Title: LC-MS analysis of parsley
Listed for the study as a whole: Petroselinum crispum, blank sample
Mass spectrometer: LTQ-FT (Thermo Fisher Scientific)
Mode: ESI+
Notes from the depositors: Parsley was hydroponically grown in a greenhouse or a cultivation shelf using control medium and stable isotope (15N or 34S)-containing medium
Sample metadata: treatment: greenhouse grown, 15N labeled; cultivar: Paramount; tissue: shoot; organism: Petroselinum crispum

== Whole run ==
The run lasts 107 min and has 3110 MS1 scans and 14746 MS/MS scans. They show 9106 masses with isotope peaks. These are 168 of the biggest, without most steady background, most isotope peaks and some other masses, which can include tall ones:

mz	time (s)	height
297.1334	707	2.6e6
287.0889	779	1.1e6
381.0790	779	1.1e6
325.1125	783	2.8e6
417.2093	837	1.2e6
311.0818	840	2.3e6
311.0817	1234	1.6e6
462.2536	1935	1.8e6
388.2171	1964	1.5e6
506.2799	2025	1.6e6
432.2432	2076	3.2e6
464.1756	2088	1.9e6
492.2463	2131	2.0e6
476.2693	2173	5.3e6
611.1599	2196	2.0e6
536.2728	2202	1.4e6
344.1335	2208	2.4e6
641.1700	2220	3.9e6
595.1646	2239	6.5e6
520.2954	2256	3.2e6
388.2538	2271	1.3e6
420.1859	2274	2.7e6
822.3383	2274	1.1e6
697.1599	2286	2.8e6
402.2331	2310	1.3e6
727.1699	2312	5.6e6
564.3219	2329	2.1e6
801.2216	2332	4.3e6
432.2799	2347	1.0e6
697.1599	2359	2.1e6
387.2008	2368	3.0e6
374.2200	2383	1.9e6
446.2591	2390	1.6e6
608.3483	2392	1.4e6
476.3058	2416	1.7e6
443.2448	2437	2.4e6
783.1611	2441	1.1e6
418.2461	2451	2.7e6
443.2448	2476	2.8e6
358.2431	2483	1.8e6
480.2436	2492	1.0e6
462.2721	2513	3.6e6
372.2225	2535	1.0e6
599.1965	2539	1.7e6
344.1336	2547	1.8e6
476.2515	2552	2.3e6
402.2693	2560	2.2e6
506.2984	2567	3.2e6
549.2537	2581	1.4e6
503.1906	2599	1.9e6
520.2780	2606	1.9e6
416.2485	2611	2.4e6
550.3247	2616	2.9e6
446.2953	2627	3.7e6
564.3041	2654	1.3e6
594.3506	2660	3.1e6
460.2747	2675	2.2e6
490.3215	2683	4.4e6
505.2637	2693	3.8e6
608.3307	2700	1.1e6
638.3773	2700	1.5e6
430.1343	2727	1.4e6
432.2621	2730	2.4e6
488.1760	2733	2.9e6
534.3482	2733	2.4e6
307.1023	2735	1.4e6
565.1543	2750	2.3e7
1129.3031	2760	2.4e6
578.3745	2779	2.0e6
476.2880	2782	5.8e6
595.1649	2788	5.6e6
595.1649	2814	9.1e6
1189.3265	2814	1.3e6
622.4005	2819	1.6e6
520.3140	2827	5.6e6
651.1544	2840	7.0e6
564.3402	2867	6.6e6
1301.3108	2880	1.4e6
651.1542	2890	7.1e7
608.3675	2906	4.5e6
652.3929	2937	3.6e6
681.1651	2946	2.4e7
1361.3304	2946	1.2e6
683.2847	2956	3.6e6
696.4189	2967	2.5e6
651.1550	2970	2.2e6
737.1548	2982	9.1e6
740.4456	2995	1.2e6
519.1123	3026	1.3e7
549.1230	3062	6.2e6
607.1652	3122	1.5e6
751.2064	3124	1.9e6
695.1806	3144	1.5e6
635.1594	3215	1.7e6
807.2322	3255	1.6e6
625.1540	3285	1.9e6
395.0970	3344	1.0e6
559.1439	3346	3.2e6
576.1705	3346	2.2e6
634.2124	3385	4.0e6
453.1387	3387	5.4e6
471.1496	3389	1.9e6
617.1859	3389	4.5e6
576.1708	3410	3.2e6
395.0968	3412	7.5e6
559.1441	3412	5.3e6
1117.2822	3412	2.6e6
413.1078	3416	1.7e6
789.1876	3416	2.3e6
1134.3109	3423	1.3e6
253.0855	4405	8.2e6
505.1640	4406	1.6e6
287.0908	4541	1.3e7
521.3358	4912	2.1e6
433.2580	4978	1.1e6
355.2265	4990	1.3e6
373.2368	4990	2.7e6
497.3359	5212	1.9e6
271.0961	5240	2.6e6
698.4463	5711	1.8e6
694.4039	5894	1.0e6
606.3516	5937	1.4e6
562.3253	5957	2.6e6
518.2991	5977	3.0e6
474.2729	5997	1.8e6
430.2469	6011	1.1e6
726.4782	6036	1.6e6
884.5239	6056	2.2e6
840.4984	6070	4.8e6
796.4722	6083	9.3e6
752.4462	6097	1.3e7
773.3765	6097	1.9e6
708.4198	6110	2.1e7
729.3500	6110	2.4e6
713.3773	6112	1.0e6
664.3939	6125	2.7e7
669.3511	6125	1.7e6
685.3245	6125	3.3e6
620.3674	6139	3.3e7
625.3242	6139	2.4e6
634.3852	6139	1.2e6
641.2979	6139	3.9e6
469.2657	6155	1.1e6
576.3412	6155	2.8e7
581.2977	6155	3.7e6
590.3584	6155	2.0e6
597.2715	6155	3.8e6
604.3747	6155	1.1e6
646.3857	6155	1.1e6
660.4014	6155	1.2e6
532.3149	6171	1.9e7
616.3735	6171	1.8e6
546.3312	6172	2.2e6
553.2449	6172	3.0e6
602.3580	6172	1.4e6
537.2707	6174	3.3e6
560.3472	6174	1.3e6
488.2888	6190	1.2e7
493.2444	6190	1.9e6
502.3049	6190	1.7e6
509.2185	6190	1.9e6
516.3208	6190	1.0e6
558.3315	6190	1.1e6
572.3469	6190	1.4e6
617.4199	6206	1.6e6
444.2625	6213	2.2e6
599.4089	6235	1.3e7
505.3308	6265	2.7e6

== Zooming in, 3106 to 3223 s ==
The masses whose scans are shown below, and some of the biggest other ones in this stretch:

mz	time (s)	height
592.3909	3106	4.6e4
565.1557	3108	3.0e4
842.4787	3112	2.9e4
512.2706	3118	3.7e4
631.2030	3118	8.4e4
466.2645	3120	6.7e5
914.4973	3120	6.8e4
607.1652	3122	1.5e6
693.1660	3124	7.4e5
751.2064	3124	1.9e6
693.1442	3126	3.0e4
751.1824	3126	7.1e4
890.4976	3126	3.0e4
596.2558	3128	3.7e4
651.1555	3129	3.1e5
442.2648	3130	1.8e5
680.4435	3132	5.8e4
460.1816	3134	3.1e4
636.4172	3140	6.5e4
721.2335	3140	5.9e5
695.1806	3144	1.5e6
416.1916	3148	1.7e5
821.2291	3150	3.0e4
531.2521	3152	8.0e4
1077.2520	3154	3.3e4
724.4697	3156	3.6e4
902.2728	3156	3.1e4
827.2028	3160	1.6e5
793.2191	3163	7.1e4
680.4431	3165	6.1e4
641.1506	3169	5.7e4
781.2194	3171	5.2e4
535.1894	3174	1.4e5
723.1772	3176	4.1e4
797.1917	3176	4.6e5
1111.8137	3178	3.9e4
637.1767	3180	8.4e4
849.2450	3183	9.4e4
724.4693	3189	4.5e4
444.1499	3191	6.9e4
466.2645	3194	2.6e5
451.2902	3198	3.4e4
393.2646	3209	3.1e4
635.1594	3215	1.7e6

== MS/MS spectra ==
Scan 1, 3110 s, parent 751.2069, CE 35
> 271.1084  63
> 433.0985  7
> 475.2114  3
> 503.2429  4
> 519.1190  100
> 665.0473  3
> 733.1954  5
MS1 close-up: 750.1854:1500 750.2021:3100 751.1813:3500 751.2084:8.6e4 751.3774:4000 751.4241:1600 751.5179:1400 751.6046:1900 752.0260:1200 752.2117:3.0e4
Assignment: Ranked ion formulas (unconfirmed): C38H41O12P2+, score 0.38; C43H37NaO9P+, score 0.09. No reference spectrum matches.

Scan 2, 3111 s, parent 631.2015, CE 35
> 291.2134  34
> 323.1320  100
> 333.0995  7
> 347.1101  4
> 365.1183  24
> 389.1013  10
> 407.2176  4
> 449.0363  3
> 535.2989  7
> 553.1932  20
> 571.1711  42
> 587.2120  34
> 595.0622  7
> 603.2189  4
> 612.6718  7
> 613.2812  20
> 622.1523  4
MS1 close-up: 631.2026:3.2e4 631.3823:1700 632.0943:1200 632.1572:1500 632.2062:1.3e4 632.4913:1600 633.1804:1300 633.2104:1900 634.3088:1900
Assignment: Best ion formula, uncertain: C31H35O14+.

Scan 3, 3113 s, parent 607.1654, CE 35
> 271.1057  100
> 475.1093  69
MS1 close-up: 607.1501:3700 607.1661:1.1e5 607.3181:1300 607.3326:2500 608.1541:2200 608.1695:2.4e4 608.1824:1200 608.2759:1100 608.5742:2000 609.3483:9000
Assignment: Best ion formula, uncertain: C28H31O15+. A better scan would help confirm this. Much of the strong signal is not assigned to this ion.

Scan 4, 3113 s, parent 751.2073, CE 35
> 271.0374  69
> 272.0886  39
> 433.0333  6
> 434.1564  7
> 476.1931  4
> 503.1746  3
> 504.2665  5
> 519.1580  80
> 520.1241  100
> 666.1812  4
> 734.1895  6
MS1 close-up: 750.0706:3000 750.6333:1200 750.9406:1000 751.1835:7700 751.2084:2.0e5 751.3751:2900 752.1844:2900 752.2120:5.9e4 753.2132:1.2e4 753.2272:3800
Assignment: Ranked ion formulas (unconfirmed): C28H40N4O18P+, score 0.10. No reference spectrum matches.

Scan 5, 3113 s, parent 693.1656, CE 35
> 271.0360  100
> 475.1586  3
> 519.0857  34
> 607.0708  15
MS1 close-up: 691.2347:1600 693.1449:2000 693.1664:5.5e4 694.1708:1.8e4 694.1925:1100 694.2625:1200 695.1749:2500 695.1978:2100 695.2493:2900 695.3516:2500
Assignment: Ranked ion formulas (unconfirmed): C30H30N4NaO14+, score 0.08. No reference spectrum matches.

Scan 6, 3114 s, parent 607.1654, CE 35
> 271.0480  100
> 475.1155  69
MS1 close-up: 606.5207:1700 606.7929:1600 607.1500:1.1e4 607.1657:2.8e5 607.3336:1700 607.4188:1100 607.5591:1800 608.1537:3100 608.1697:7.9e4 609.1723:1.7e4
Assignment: Best ion formula, uncertain: C28H31O15+. A better scan would help confirm this. Much of the strong signal is not assigned to this ion.

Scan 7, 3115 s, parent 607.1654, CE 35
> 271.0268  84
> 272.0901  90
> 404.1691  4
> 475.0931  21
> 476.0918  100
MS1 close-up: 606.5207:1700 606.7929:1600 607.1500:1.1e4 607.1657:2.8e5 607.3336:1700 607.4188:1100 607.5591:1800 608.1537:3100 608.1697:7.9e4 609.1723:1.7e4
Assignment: Best ion formula, uncertain: C28H31O15+. A better scan would help confirm this.

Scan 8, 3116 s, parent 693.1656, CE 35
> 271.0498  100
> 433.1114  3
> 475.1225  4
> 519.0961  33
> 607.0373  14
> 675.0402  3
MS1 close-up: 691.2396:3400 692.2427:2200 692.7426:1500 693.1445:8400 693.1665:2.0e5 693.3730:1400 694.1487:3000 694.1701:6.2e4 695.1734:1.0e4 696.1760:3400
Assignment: Ranked ion formulas (unconfirmed): C30H30N4NaO14+, score 0.09. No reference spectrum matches.

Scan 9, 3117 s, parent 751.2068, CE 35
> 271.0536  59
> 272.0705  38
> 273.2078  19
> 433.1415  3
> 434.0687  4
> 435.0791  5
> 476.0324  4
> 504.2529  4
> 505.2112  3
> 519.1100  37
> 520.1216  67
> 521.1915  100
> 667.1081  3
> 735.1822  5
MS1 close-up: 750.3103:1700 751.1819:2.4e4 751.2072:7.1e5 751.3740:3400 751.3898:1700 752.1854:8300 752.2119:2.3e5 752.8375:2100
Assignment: Ranked ion formulas (unconfirmed): C28H40N4O18P+, score 0.11. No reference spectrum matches.

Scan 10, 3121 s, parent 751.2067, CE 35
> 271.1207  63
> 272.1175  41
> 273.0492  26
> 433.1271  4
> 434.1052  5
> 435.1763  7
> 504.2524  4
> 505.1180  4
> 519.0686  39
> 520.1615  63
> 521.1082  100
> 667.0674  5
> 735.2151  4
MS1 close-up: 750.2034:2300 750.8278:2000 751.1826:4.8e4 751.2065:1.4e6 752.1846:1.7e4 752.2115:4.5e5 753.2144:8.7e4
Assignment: Ranked ion formulas (unconfirmed): C28H40N4O18P+, score 0.19. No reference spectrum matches.

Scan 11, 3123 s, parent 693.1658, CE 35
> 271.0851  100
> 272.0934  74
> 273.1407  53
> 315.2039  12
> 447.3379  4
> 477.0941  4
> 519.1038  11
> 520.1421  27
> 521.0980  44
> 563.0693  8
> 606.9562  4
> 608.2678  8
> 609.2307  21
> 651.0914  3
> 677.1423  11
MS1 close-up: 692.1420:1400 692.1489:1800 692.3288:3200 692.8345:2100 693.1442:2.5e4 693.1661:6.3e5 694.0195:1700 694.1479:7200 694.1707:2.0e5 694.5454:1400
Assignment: Ranked ion formulas (unconfirmed): C32H29N4O14+, score 0.10. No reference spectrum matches.

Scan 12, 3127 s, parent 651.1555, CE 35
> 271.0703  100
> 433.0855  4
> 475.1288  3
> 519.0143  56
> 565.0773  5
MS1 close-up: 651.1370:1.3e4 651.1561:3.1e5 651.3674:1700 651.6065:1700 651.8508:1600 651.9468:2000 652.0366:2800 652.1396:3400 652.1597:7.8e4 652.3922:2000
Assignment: Composition C29H31O17+; not identified further. A better scan would help confirm this. Much of the strong signal is not assigned to this ion.

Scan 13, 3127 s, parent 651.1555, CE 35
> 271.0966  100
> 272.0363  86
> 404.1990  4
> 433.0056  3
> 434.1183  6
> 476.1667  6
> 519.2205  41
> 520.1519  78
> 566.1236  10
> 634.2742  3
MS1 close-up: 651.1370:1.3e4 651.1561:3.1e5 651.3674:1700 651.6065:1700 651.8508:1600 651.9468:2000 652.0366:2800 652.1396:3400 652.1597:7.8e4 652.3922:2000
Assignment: Composition C29H31O17+; not identified further. A better scan would help confirm this.
Peak assignments: 271.0966 C16H15O4+

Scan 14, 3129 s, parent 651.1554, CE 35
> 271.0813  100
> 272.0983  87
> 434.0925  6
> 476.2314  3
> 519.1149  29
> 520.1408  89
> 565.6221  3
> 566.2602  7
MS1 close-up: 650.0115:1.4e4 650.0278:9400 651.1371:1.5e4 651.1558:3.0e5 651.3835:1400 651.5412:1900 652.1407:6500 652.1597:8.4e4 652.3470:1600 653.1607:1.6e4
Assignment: Composition C29H31O17+; not identified further. A better scan would help confirm this.

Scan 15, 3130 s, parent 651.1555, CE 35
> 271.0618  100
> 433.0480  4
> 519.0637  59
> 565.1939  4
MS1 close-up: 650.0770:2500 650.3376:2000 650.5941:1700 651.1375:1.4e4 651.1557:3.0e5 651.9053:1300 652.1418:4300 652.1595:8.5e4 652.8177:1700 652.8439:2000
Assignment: Best ion formula, uncertain: C29H31O17+.

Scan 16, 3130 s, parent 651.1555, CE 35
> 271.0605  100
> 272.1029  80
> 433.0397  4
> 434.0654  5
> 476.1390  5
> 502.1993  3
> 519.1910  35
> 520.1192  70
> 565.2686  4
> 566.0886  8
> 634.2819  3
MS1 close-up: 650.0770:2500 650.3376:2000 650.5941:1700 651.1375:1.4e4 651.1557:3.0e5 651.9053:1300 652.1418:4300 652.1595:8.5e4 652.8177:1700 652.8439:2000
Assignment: Composition C29H31O17+; not identified further. A better scan would help confirm this.
Peak assignments: 271.0605 C15H11O5+; 520.1192 C24H24O13+•

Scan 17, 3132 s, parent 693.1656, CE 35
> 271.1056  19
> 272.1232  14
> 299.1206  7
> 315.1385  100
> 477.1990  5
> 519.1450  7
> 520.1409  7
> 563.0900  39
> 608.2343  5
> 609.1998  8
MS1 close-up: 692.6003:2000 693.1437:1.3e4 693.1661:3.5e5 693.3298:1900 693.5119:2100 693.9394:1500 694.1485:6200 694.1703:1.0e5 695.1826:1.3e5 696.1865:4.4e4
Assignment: Ranked ion formulas (unconfirmed): C39H28F3N2O5S+, score 0.33. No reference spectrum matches.

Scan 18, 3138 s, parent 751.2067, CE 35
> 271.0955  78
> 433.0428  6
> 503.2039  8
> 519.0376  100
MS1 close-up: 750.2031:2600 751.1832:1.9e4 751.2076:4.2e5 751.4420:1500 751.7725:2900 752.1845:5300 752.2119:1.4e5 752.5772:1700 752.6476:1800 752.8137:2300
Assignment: Ranked ion formulas (unconfirmed): C32H40NaO19+, score 0.54. Top candidate: [M+Na]+ of C32H40O19. Under C32H40NaO19+: fragments: 519.0376 C20H16NaO15+, 503.2039 C28H32NaO7+, 433.0428 C10H18NaO17+, 271.0955 C16H15O4+. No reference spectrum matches.

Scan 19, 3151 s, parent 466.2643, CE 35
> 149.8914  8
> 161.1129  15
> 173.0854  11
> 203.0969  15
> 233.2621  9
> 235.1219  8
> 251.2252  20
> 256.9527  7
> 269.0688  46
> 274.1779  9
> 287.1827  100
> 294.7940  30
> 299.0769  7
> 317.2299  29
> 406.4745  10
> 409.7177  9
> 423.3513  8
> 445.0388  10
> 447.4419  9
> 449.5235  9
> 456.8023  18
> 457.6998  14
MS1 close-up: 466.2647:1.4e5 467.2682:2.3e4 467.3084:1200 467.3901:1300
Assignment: Best ion formula, uncertain: C21H40NO10+.

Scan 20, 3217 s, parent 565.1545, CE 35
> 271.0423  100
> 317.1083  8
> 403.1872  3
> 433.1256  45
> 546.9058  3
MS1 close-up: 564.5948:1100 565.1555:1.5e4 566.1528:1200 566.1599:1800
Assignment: Best ion formula, uncertain: C26H29O14+. A better scan would help confirm this.

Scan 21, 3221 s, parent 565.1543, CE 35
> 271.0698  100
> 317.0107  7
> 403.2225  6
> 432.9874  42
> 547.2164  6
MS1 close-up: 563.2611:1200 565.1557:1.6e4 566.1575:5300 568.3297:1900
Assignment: Best ion formula, uncertain: C26H29O14+. A better scan would help confirm this. Much of the strong signal is not assigned to this ion.

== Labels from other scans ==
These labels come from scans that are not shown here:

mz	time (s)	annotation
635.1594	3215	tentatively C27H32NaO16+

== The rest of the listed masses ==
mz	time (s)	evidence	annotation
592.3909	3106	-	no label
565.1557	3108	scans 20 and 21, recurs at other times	tentatively C26H29O14+ (perhaps background, or a peak's tail)
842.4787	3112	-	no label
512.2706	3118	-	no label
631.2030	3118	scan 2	tentatively C31H35O14+
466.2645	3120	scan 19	tentatively C21H40NO10+
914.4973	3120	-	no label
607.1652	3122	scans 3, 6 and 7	tentatively C28H31O15+ (the spectrum may be mixed)
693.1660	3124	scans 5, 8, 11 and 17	no label
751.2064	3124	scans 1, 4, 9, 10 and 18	no label
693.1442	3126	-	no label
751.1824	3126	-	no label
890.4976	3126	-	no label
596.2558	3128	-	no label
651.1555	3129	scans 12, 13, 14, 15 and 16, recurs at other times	probably C29H31O17+ (the spectrum may be mixed) (perhaps background, or a peak's tail)
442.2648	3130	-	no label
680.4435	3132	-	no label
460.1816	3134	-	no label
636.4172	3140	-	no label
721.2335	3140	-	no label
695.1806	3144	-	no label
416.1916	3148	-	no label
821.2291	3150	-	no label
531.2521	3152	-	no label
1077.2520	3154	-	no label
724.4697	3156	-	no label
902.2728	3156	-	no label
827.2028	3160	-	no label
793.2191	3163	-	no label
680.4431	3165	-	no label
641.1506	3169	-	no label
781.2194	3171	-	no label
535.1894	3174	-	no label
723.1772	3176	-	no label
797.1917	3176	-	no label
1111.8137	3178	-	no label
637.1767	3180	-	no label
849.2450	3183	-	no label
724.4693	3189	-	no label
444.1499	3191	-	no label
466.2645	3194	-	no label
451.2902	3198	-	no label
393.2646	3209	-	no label